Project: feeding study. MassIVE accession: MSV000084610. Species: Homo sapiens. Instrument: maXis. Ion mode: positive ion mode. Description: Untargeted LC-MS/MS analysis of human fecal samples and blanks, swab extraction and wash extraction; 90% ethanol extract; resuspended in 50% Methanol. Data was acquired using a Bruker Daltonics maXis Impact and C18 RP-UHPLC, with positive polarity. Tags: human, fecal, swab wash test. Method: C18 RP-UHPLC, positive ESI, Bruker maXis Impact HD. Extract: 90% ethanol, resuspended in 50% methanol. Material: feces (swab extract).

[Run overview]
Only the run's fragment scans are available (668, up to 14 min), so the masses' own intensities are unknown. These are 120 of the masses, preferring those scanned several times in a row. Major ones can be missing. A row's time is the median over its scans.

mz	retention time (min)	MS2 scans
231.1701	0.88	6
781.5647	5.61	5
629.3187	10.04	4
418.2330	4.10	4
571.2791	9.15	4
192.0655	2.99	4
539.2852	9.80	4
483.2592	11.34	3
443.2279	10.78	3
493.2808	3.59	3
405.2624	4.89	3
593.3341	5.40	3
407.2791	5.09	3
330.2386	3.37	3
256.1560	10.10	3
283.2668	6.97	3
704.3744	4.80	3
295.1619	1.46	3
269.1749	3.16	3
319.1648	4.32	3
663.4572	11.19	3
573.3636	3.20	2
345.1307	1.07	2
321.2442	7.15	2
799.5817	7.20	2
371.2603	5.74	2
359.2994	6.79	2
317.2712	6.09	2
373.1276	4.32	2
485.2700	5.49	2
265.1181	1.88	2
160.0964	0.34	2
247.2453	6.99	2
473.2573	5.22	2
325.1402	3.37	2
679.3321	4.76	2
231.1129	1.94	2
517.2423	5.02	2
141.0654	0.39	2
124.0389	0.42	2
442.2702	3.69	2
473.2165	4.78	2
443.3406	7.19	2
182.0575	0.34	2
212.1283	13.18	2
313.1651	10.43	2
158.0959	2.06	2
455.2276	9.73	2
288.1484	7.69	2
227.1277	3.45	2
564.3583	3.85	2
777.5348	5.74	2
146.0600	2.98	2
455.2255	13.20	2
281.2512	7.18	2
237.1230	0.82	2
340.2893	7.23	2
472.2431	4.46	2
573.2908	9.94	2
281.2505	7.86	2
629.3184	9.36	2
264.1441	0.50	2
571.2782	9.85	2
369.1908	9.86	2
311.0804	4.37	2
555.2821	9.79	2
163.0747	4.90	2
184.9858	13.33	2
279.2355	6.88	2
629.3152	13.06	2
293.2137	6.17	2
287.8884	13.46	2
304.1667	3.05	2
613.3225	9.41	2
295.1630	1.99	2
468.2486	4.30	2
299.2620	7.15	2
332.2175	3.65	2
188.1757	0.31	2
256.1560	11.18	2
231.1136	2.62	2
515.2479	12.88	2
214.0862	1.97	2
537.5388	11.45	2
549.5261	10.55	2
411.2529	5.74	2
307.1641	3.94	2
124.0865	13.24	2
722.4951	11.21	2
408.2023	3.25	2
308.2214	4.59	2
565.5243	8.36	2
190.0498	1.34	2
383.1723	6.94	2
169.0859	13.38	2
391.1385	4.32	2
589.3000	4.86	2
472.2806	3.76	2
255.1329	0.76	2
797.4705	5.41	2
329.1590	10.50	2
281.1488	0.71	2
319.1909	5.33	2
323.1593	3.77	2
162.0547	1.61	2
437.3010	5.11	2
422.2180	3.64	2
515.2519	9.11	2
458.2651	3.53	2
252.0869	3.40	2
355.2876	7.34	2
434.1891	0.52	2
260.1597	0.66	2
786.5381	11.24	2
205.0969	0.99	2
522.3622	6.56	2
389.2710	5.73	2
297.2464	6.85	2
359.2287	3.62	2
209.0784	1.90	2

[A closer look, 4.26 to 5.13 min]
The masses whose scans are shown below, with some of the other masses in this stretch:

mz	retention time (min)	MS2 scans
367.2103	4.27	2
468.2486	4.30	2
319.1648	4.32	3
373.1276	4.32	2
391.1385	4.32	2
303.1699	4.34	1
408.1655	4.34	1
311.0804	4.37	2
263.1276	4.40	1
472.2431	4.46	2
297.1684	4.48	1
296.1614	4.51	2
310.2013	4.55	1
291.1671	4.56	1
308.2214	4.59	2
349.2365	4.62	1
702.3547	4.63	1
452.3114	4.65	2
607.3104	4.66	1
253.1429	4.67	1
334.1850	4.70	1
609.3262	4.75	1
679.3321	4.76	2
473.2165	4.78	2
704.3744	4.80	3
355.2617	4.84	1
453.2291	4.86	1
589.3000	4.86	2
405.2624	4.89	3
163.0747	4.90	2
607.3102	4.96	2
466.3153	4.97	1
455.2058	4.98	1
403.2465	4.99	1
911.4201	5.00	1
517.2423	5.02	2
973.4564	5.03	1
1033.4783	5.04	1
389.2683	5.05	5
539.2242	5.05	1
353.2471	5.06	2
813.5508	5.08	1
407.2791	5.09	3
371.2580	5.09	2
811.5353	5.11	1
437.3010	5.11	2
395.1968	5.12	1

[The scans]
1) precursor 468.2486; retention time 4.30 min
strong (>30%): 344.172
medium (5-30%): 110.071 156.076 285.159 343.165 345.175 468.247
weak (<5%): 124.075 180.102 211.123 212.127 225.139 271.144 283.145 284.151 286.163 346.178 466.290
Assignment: Tentative formulas, best first: C26H34N3O5+ 0.19; C24H39NO6P+ 0.13.

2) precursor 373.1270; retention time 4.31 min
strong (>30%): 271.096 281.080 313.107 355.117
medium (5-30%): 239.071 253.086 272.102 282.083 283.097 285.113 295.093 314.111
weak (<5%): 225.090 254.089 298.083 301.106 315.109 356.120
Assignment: Ion formula probably C20H21O7+.
Fragment ions: m/z 355.117 C20H19O6+ (loss of H2O) | m/z 313.107 C18H17O5+ (loss of C2H4O2) | m/z 301.106 C17H17O5+ (loss of C3H4O2) | m/z 295.093 C18H15O4+ (loss of C2H6O3) | m/z 285.113 C17H17O4+ (loss of C3H4O3) | m/z 283.097 C17H15O4+ (loss of C3H6O3) | m/z 281.080 C17H13O4+ (loss of C3H8O3) | m/z 271.096 C16H15O4+ | m/z 253.086 C16H13O3+ | m/z 239.071 C15H11O3+

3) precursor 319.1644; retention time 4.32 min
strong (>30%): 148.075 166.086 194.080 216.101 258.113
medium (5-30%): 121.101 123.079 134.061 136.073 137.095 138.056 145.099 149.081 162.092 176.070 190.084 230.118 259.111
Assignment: C17H23N2O4+; most likely C17H22N2O4 as [M+H]+. No structure assigned. This scan alone may not settle the call.
Fragment ions: m/z 258.113 C15H16NO3+ (loss of C2H7NO) | m/z 230.118 C14H16NO2+ (loss of C3H7NO2) | m/z 216.101 C13H14NO2+ | m/z 194.080 C10H12NO3+ | m/z 190.084 C11H12NO2+ | m/z 176.070 C10H10NO2+ | m/z 166.086 C9H12NO2+ | m/z 162.092 C10H12NO+ | m/z 148.075 C9H10NO+ | m/z 145.099 C11H13+ | m/z 138.056 C7H8NO2+ | m/z 137.095 C9H13O+ | m/z 134.061 C8H8NO+

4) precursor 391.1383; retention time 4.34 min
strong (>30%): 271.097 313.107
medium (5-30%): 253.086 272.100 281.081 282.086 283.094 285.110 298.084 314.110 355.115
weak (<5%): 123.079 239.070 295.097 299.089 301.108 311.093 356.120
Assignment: C20H23O8+; most likely C20H22O8 as [M+H]+. No structure assigned.
Fragment ions: m/z 355.115 C20H19O6+ (loss of 2 H2O) | m/z 313.107 C18H17O5+ (loss of C2H6O3) | m/z 295.097 C18H15O4+ | m/z 285.110 C17H17O4+ | m/z 283.094 C17H15O4+ | m/z 281.081 C17H13O4+ | m/z 271.097 C16H15O4+ | m/z 253.086 C16H13O3+ | m/z 239.070 C15H11O3+
Chance of each structure for C20H22O8 [M+H]+: COc1cc(CCC(=O)O)cc(-c2cc(CCC(=O)O)cc(OC)c2O)c1O: 0.30 | COc1ccc(-c2c(CCC(=O)O)cc(OC)c(OC)c2OC)c(C(=O)O)c1: 0.04 | not listed: 0.66

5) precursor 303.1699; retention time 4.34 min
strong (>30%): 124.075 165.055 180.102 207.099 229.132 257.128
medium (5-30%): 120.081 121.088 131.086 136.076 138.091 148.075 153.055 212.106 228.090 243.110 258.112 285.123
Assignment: Losses from the precursor: C2H7N to 258.112, C2H6O to 257.128, C3H9NO2 to 212.106. Tentative formulas, best first: C17H23N2O3+ 0.50. The first would be C17H22N2O3 as [M+H]+. If C17H23N2O3+: peaks explained: 258.112 C15H16NO3+, 257.128 C15H17N2O2+, 243.110 C14H15N2O2+, 229.132 C14H17N2O+, 212.106 C14H14NO+, 207.099 C12H15O3+, 180.102 C10H14NO2+, 165.055 C9H9O3+, 153.055 C8H9O3+, 148.075 C9H10NO+, 138.091 C8H12NO+, 136.076 C8H10NO+, 131.086 C10H11+, 124.075 C7H10NO+, 120.081 C8H10N+.

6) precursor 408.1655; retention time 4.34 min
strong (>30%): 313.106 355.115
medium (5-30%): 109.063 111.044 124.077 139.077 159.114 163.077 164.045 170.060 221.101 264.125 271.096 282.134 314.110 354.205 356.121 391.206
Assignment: Comes out with scan 4, and together they fit one molecule, C20H22O8, as [M+H]+ there and [M+NH4]+ here. That would make the ion C20H26NO8+.
Fragment ions: m/z 355.115 C20H19O6+ (loss of 2 H2O + NH3) | m/z 313.106 C18H17O5+ | m/z 282.134 C14H20NO5+ | m/z 271.096 C16H15O4+ | m/z 264.125 C14H18NO4+ | m/z 221.101 C9H17O6+ | m/z 170.060 C11H8NO+ | m/z 163.077 C10H11O2+ | m/z 139.077 C8H11O2+ | m/z 124.077 C7H10NO+ | m/z 111.044 C6H7O2+ | m/z 109.063 C7H9O+

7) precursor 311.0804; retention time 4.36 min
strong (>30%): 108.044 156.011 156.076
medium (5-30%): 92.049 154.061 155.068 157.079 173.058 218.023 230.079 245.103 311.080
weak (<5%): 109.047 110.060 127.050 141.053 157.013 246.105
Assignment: Likely Sulfadimethoxine, COc1cc(NS(=O)(=O)c2ccc(N)cc2)nc(OC)n1 (C12H14N4O4S, [M+H]+). Class: Benzene and substituted derivatives.
Fragment ions: m/z 311.080 C12H15N4O4S+ precursor | m/z 245.103 C12H13N4O2+ (loss of H2O2S) | m/z 218.023 C6H8N3O4S+ from *S(=O)(=O)Nc1cc(OC)nc(OC)n1 | m/z 156.076 C6H10N3O2+ from *Nc1cc(OC)nc(OC)n1 | m/z 156.011 C6H6NO2S+ from *S(=O)(=O)c1ccc(N)cc1 | m/z 154.061 C6H8N3O2+ from *Nc1cc(OC)nc(OC)n1 | m/z 108.044 C6H6NO+ | m/z 92.049 C6H6N+ from *c1ccc(N)cc1
Chance of each structure for C12H14N4O4S [M+H]+: Sulfadimethoxine, COc1cc(NS(=O)(=O)c2ccc(N)cc2)nc(OC)n1: 0.79 | sulphamoprine, COc1cc(OC)nc(NS(=O)(=O)c2ccc(N)cc2)n1: 0.09 | Sulfadoxine, COc1ncnc(NS(=O)(=O)c2ccc(N)cc2)c1OC: 0.05 | not listed: 0.07

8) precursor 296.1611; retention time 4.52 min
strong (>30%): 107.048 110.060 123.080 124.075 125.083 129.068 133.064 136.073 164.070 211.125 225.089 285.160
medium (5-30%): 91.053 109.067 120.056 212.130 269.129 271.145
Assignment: Ion formula probably C14H22N3O4+.
Fragment ions: m/z 164.070 C9H10NO2+ | m/z 133.064 C9H9O+ | m/z 129.068 C10H9+ | m/z 124.075 C7H10NO+ | m/z 120.056 C6H6N3+ | m/z 110.060 C6H8NO+ | m/z 91.053 C7H7+
Chance of each structure for C14H21N3O4 [M+H]+: CC(C)N(CC(O)COc1ccc(CC(N)=O)cc1)N=O: 0.40 | not listed: 0.60

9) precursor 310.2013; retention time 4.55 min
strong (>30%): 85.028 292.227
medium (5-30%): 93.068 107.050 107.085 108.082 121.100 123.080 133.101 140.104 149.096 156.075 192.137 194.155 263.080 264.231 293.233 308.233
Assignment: The ion is C17H28NO4+.

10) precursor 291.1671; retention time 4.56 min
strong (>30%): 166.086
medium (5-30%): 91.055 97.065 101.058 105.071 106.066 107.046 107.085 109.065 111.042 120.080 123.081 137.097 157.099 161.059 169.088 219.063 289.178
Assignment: Tentative formulas, best first: C11H23N4O5+ 0.16.

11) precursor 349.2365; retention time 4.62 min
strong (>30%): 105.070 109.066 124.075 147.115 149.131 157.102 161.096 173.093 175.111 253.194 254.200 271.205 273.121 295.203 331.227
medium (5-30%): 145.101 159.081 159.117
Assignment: The ion is C21H33O4+. Class: Steroids and steroid derivatives.
Fragment ions: m/z 331.227 C21H31O3+ (loss of H2O) | m/z 295.203 C21H27O+ (loss of 3 H2O) | m/z 271.205 C19H27O+ (loss of C2H6O3) | m/z 253.194 C19H25+ | m/z 175.111 C12H15O+ | m/z 161.096 C11H13O+ | m/z 159.117 C12H15+ | m/z 159.081 C11H11O+ | m/z 157.102 C12H13+ | m/z 149.131 C11H17+ | m/z 147.115 C11H15+ | m/z 145.101 C11H13+ | m/z 109.066 C7H9O+ | m/z 105.070 C8H9+

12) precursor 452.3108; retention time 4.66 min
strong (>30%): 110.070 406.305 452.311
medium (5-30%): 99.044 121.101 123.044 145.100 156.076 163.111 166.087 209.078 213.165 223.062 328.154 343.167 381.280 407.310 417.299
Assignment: C24H42N3O5+; most likely C24H41N3O5 as [M+H]+. No structure assigned. Class: Carboxylic acids and derivatives. This scan alone may not settle the call.
Fragment ions: m/z 452.311 C24H42N3O5+ precursor | m/z 406.305 C23H40N3O3+ (loss of CH2O2) | m/z 213.165 C16H21+ | m/z 166.087 C9H12NO2+ | m/z 163.111 C11H15O+ | m/z 156.076 C6H10N3O2+ | m/z 145.100 C11H13+ | m/z 110.070 C5H8N3+ | m/z 99.044 C5H7O2+
Chance of each structure for C24H41N3O5 [M+H]+: O=C(O)CCCCCCCCCCCCCCCCC(=O)NC(Cc1cnc[nH]1)C(=O)O (in silico): 0.10 | O=C(CCCCCCCC1OC1CCCCCCCCO)NC(Cc1cnc[nH]1)C(=O)O (in silico): 0.03 | not listed: 0.87

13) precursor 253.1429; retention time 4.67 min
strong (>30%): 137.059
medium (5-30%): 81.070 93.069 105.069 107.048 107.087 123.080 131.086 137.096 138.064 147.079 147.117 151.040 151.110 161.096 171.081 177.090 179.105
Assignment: C14H21O4+; most likely C14H20O4 as [M+H]+. No structure assigned.
Fragment ions: m/z 179.105 C11H15O2+ (loss of C3H6O2) | m/z 177.090 C11H13O2+ (loss of C3H8O2) | m/z 171.081 C12H11O+ | m/z 161.096 C11H13O+ (loss of C3H8O3) | m/z 151.110 C10H15O+ | m/z 151.040 C8H7O3+ | m/z 147.117 C11H15+ | m/z 147.079 C10H11O+ | m/z 137.096 C9H13O+ | m/z 137.059 C8H9O2+ | m/z 131.086 C10H11+ | m/z 107.087 C8H11+ | m/z 107.048 C7H7O+ | m/z 105.069 C8H9+ | m/z 93.069 C7H9+ | m/z 81.070 C6H9+

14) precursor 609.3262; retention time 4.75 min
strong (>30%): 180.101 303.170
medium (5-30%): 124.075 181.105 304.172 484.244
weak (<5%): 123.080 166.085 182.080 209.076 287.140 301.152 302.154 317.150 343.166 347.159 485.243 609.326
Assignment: C33H45N4O7+; most likely C33H44N4O7 as [M+H]+. No structure assigned. Class: Tetrapyrroles and derivatives.
Fragment ions: m/z 182.080 C9H12NO3+ | m/z 180.101 C10H14NO2+ | m/z 124.075 C7H10NO+

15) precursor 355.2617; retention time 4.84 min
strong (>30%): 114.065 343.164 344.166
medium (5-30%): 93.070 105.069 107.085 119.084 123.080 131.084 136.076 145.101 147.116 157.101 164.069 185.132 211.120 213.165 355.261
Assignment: Ion formula probably C24H35O2+. Much of the strong signal is not assigned to this ion.

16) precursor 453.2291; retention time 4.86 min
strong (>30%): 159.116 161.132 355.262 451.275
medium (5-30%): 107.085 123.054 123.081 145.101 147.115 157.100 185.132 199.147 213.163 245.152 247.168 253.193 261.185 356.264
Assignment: Ion formula probably C24H37O6S+.
Fragment ions: m/z 355.262 C24H35O2+ (loss of H2O4S) | m/z 261.185 C17H25O2+ | m/z 253.193 C19H25+ | m/z 247.168 C16H23O2+ | m/z 245.152 C16H21O2+ | m/z 213.163 C16H21+ | m/z 199.147 C15H19+ | m/z 185.132 C14H17+ | m/z 161.132 C12H17+ | m/z 159.116 C12H15+ | m/z 157.100 C12H13+ | m/z 147.115 C11H15+ | m/z 145.101 C11H13+ | m/z 107.085 C8H11+

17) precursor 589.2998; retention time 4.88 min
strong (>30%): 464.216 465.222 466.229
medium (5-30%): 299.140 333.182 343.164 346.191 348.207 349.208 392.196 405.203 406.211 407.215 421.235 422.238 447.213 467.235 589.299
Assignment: C33H41N4O6+; most likely C33H40N4O6 as [M+H]+. No structure assigned. Class: Tetrapyrroles and derivatives.
Fragment ions: m/z 589.299 C33H41N4O6+ precursor | m/z 466.229 C26H32N3O5+ | m/z 465.222 C28H33O6+ | m/z 447.213 C28H31O5+ | m/z 348.207 C22H26N3O+ | m/z 346.191 C22H24N3O+
Chance of each structure for C33H40N4O6 [M+H]+: CC=C1C(=CC2=NC(=Cc3[nH]c(CC4NC(=O)C(CC)=C4C)c(C)c3CCC(=O)O)C(CCC(=O)O)=C2C)NC(=O)C1C (in silico): 0.13 | not listed: 0.87

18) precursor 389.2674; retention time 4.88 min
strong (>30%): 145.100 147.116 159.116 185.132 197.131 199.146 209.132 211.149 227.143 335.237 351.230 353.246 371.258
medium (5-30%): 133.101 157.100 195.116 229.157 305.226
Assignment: The ion is C24H37O4+. Class: Steroids and steroid derivatives.
Fragment ions: m/z 371.258 C24H35O3+ (loss of H2O) | m/z 353.246 C24H33O2+ (loss of 2 H2O) | m/z 335.237 C24H31O+ (loss of 3 H2O) | m/z 305.226 C23H29+ | m/z 229.157 C16H21O+ | m/z 227.143 C16H19O+ | m/z 211.149 C16H19+ | m/z 209.132 C16H17+ | m/z 199.146 C15H19+ | m/z 197.131 C15H17+ | m/z 195.116 C15H15+ | m/z 185.132 C14H17+ | m/z 159.116 C12H15+ | m/z 157.100 C12H13+ | m/z 147.116 C11H15+ | m/z 145.100 C11H13+ | m/z 133.101 C10H13+

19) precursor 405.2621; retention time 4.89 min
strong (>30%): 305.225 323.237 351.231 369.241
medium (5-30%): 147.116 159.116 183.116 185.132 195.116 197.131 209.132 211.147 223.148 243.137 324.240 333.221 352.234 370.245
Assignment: Neutral formula C24H36O5 ([M+H]+); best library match 3a-7,12-diketo-cholanic-acid, SMILES C(C)(CCC(=O)O)C1CCC2C3C(=O)CC4CC(O)CCC4(C)C3CC(=O)C12C. Compound class: Lipids and lipid-like molecules > Steroids and steroid derivatives.
Fragment ions: m/z 369.241 C24H33O3+ (loss of 2 H2O) | m/z 351.231 C24H31O2+ (loss of 3 H2O) | m/z 333.221 C24H29O+ | m/z 323.237 C23H31O+ | m/z 305.225 C23H29+ | m/z 243.137 C16H19O2+ | m/z 211.147 C16H19+ | m/z 209.132 C16H17+ | m/z 197.131 C15H17+ | m/z 195.116 C15H15+ | m/z 185.132 C14H17+ | m/z 183.116 C14H15+ | m/z 159.116 C12H15+ | m/z 147.116 C11H15+

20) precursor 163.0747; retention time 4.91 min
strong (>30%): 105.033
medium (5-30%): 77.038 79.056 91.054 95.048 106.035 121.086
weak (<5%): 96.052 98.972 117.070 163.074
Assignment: C10H11O2+; most likely C10H10O2 as [M+H]+. No structure assigned. This scan alone may not settle the call.
Fragment ions: m/z 163.074 C10H11O2+ precursor | m/z 117.070 C9H9+ (loss of CH2O2) | m/z 105.033 C7H5O+ (loss of C3H6O) | m/z 95.048 C6H7O+ (loss of C4H4O) | m/z 91.054 C7H7+ (loss of C3H4O2) | m/z 77.038 C6H5+ (loss of C4H6O2)
Chance of each structure for C10H10O2 [M+H]+: Benzoylacetone, CC(=O)CC(=O)c1ccccc1: 0.32 | 1-(7-methoxycyclohepta-1,3,4,6-tetraen-1-yl)ethanone, COC1=CC=C=CC=C1C(C)=O: 0.06 | Allyl benzoate, C=CCOC(=O)c1ccccc1: 0.05 | not listed: 0.57

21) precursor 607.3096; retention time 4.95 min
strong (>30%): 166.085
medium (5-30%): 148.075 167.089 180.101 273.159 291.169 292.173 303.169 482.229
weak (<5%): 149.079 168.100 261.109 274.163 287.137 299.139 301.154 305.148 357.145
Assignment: C33H43N4O7+; most likely C33H42N4O7 as [M+H]+. No structure assigned. Class: Tetrapyrroles and derivatives.
Fragment ions: m/z 301.154 C17H21N2O3+ | m/z 273.159 C16H21N2O2+ | m/z 180.101 C10H14NO2+ | m/z 166.085 C9H12NO2+ | m/z 148.075 C9H10NO+

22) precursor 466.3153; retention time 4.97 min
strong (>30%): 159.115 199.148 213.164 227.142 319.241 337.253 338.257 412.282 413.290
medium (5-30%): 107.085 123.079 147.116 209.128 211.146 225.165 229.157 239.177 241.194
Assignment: [M+H]+ of C26H43NO6. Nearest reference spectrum glycocholic acid, CC(CCC(=O)NCC(=O)O)C1CCC2C3C(O)CC4CC(O)CCC4(C)C3CC(O)C12C; the fit is partial, so an isomer is as likely. Belongs to Lipids and lipid-like molecules > Steroids and steroid derivatives.
Fragment ions: m/z 413.290 C23H41O6+ (loss of C3H3N) | m/z 412.282 C26H38NO3+ (loss of 3 H2O) | m/z 337.253 C24H33O+ | m/z 319.241 C24H31+ | m/z 241.194 C18H25+ | m/z 239.177 C18H23+ | m/z 229.157 C16H21O+ | m/z 227.142 C16H19O+ | m/z 225.165 C17H21+ | m/z 213.164 C16H21+ | m/z 211.146 C16H19+ | m/z 199.148 C15H19+ | m/z 159.115 C12H15+ | m/z 147.116 C11H15+ | m/z 107.085 C8H11+

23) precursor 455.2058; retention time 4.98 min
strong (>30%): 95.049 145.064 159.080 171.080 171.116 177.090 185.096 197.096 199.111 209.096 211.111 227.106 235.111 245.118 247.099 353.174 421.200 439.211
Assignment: The ion is C26H31O7+.
Fragment ions: m/z 353.174 C22H25O4+ | m/z 247.099 C14H15O4+ | m/z 245.118 C15H17O3+ | m/z 235.111 C17H15O+ | m/z 227.106 C15H15O2+ | m/z 211.111 C15H15O+ | m/z 209.096 C15H13O+ | m/z 199.111 C14H15O+ | m/z 197.096 C14H13O+ | m/z 185.096 C13H13O+ | m/z 177.090 C11H13O2+ | m/z 171.116 C13H15+ | m/z 171.080 C12H11O+ | m/z 159.080 C11H11O+ | m/z 145.064 C10H9O+ | m/z 95.049 C6H7O+

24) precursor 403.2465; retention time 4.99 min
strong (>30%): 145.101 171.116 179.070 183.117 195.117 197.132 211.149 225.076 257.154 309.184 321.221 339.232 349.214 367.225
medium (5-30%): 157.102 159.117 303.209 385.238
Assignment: Tentative: Dehydrocholic acid (C24H34O5, [M+H]+), CC(CCC(=O)O)C1CCC2C3C(=O)CC4CC(=O)CCC4(C)C3CC(=O)C12C, or a close isomer. Belongs to Steroids and steroid derivatives.
Fragment ions: m/z 385.238 C24H33O4+ (loss of H2O) | m/z 367.225 C24H31O3+ (loss of 2 H2O) | m/z 349.214 C24H29O2+ (loss of 3 H2O) | m/z 339.232 C23H31O2+ (loss of CH2O2 + H2O) | m/z 321.221 C23H29O+ | m/z 309.184 C21H25O2+ | m/z 303.209 C23H27+ | m/z 257.154 C17H21O2+ | m/z 211.149 C16H19+ | m/z 197.132 C15H17+ | m/z 195.117 C15H15+ | m/z 183.117 C14H15+ | m/z 171.116 C13H15+ | m/z 159.117 C12H15+ | m/z 157.102 C12H13+ | m/z 145.101 C11H13+

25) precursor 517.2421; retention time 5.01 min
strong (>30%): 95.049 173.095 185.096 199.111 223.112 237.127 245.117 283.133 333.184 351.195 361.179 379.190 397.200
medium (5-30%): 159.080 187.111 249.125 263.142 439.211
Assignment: C28H37O9+; most likely C28H36O9 as [M+H]+. No structure assigned.
Fragment ions: m/z 439.211 C26H31O6+ (loss of C2H6O3) | m/z 397.200 C24H29O5+ | m/z 379.190 C24H27O4+ | m/z 351.195 C23H27O3+ | m/z 333.184 C23H25O2+ | m/z 283.133 C18H19O3+ | m/z 263.142 C19H19O+ | m/z 249.125 C18H17O+ | m/z 245.117 C15H17O3+ | m/z 237.127 C17H17O+ | m/z 223.112 C16H15O+ | m/z 199.111 C14H15O+ | m/z 187.111 C13H15O+ | m/z 185.096 C13H13O+ | m/z 173.095 C12H13O+ | m/z 159.080 C11H11O+ | m/z 95.049 C6H7O+

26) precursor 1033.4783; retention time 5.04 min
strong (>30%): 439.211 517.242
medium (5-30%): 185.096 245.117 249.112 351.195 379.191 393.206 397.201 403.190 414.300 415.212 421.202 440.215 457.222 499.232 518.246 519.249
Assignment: Appears at about the same time as scan 25, and together they fit one molecule, C28H36O9, as [M+H]+ there and [2M+H]+ here. That would make the ion C56H73O18+.
Fragment ions: m/z 439.211 C26H31O6+ | m/z 415.212 C24H31O6+ | m/z 403.190 C26H27O4+ | m/z 397.201 C24H29O5+ | m/z 393.206 C25H29O4+ | m/z 379.191 C24H27O4+ | m/z 351.195 C23H27O3+ | m/z 249.112 C14H17O4+ | m/z 245.117 C15H17O3+ | m/z 185.096 C13H13O+

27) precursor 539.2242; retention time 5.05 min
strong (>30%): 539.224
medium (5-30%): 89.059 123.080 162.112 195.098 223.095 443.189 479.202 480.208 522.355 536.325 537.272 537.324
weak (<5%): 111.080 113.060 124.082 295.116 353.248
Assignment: Comes out with scan 25, and the two masses fit one molecule, C28H36O9, as [M+H]+ there and [M+Na]+ here. So this ion is probably C28H36NaO9+.
Fragment ions: m/z 539.224 C28H36NaO9+ precursor | m/z 479.202 C26H32NaO7+ (loss of C2H4O2) | m/z 443.189 C28H27O5+ | m/z 195.098 C9H16NaO3+ | m/z 113.060 C6H9O2+ | m/z 89.059 C4H9O2+

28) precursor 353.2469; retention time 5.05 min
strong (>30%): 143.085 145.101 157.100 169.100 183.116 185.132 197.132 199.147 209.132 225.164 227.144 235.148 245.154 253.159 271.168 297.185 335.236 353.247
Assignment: The ion is C24H33O2+. Class: Steroids and steroid derivatives.
Fragment ions: m/z 353.247 C24H33O2+ precursor | m/z 335.236 C24H31O+ (loss of H2O) | m/z 297.185 C20H25O2+ (loss of C4H8) | m/z 271.168 C18H23O2+ (loss of C6H10) | m/z 253.159 C18H21O+ | m/z 245.154 C16H21O2+ | m/z 235.148 C18H19+ | m/z 227.144 C16H19O+ | m/z 225.164 C17H21+ | m/z 209.132 C16H17+ | m/z 199.147 C15H19+ | m/z 197.132 C15H17+ | m/z 185.132 C14H17+ | m/z 183.116 C14H15+ | m/z 169.100 C13H13+ | m/z 157.100 C12H13+ | m/z 145.101 C11H13+ | m/z 143.085 C11H11+

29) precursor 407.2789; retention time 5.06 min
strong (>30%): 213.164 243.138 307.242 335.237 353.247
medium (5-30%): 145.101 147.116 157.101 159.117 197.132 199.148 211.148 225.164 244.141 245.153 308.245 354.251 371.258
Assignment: [M+H]+ of 3-alpha-7-beta-12-keto (C24H38O5); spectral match. CC(CCC(=O)O)C1CCC2C3C(O)CC4CC(O)CCC4(C)C3CC(=O)C12C. Belongs to Steroids and steroid derivatives.
Fragment ions: m/z 371.258 C24H35O3+ (loss of 2 H2O) | m/z 353.247 C24H33O2+ (loss of 3 H2O) | m/z 335.237 C24H31O+ | m/z 307.242 C23H31+ | m/z 245.153 C16H21O2+ | m/z 213.164 C16H21+ | m/z 211.148 C16H19+ | m/z 199.148 C15H19+ | m/z 197.132 C15H17+ | m/z 159.117 C12H15+ | m/z 157.101 C12H13+ | m/z 147.116 C11H15+ | m/z 145.101 C11H13+

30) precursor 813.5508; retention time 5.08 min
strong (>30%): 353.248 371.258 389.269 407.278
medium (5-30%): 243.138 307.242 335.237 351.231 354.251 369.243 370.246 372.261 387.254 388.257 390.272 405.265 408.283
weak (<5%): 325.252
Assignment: Comes out with scan 29, and the two masses fit one molecule, C24H38O5, as [M+H]+ there and [2M+H]+ here. So this ion is probably C48H77O10+.
Fragment ions: m/z 407.278 C24H39O5+ | m/z 405.265 C24H37O5+ | m/z 389.269 C24H37O4+ | m/z 387.254 C24H35O4+ | m/z 371.258 C24H35O3+ | m/z 369.243 C24H33O3+ | m/z 353.248 C24H33O2+ | m/z 351.231 C24H31O2+ | m/z 335.237 C24H31O+ | m/z 325.252 C23H33O+ | m/z 307.242 C23H31+ | m/z 243.138 C16H19O2+

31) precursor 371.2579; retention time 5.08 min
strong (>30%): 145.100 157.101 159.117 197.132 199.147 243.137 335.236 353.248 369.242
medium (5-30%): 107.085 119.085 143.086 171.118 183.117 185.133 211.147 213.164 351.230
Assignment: Appears at about the same time as scan 29, and together they fit one molecule, C24H38O5, as [M+H]+ there and [M+H-2H2O]+ here. So this ion is probably C24H35O3+.
Fragment ions: m/z 353.248 C24H33O2+ (loss of H2O) | m/z 335.236 C24H31O+ (loss of 2 H2O) | m/z 243.137 C16H19O2+ | m/z 213.164 C16H21+ | m/z 211.147 C16H19+ | m/z 199.147 C15H19+ | m/z 197.132 C15H17+ | m/z 185.133 C14H17+ | m/z 183.117 C14H15+ | m/z 171.118 C13H15+ | m/z 159.117 C12H15+ | m/z 157.101 C12H13+ | m/z 145.100 C11H13+ | m/z 143.086 C11H11+ | m/z 119.085 C9H11+ | m/z 107.085 C8H11+

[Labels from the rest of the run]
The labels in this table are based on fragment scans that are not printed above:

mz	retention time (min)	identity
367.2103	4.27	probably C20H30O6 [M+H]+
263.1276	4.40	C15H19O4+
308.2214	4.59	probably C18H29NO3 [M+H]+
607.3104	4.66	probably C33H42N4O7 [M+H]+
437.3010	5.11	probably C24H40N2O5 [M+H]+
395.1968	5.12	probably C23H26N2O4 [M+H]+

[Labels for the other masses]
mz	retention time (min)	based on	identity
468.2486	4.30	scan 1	not assigned
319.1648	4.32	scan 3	probably C17H22N2O4 [M+H]+
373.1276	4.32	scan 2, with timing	probably [M+H-H2O]+ of the molecule that gives 391.1385 (C20H22O8)
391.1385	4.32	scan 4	probably C20H22O8 [M+H]+
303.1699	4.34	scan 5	not assigned
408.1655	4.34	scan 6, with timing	probably [M+NH4]+ of the molecule that gives 391.1385 (C20H22O8)
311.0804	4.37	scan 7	likely Sulfadimethoxine, C12H14N4O4S [M+H]+, often an added standard
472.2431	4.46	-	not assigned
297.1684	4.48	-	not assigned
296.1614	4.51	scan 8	tentatively C14H22N3O4+
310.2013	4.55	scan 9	probably C17H28NO4+
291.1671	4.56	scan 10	not assigned
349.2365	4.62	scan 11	C21H33O4+
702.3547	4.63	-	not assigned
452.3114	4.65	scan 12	probably C24H41N3O5 [M+H]+
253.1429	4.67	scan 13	probably C14H20O4 [M+H]+
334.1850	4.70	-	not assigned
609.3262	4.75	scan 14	probably C33H44N4O7 [M+H]+
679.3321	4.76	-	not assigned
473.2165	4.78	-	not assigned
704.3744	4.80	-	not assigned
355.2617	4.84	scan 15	tentatively C24H35O2+ (the spectrum may be mixed)
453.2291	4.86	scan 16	tentatively C24H37O6S+
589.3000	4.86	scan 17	probably C33H40N4O6 [M+H]+
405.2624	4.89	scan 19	putatively 3a-7,12-diketo-cholanic-acid, C24H36O5 [M+H]+
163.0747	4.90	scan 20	probably C10H10O2 [M+H]+
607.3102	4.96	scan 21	probably C33H42N4O7 [M+H]+
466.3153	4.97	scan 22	tentatively glycocholic acid or an isomer, C26H43NO6 [M+H]+
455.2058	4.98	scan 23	C26H31O7+
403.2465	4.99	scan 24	tentatively Dehydrocholic acid or an isomer, C24H34O5 [M+H]+
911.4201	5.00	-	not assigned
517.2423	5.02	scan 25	probably C28H36O9 [M+H]+
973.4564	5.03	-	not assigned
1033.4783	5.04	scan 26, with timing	probably [2M+H]+ of the molecule that gives 517.2423 (C28H36O9)
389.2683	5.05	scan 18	C24H37O4+
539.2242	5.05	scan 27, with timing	probably [M+Na]+ of the molecule that gives 517.2423 (C28H36O9)
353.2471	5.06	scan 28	C24H33O2+
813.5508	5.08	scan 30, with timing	probably [2M+H]+ of the molecule that gives 407.2791 (putatively 3-alpha-7-beta-12-keto)
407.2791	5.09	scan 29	putatively 3-alpha-7-beta-12-keto, C24H38O5 [M+H]+
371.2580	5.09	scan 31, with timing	probably [M+H-2H2O]+ of the molecule that gives 407.2791 (putatively 3-alpha-7-beta-12-keto)
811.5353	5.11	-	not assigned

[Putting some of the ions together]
- At 4.32 min, 3 masses probably come from one molecule, C20H22O8: 391.1385 [M+H]+, 408.1655 [M+NH4]+ and 373.1276 [M+H-H2O]+.
- At 5.02 min, 3 masses probably come from one molecule, C28H36O9: 517.2423 [M+H]+, 539.2242 [M+Na]+ and 1033.4783 [2M+H]+.
- At 5.09 min, 3 masses probably come from one molecule, putatively 3-alpha-7-beta-12-keto (C24H38O5): 407.2791 [M+H]+, 371.2580 [M+H-2H2O]+ and 813.5508 [2M+H]+.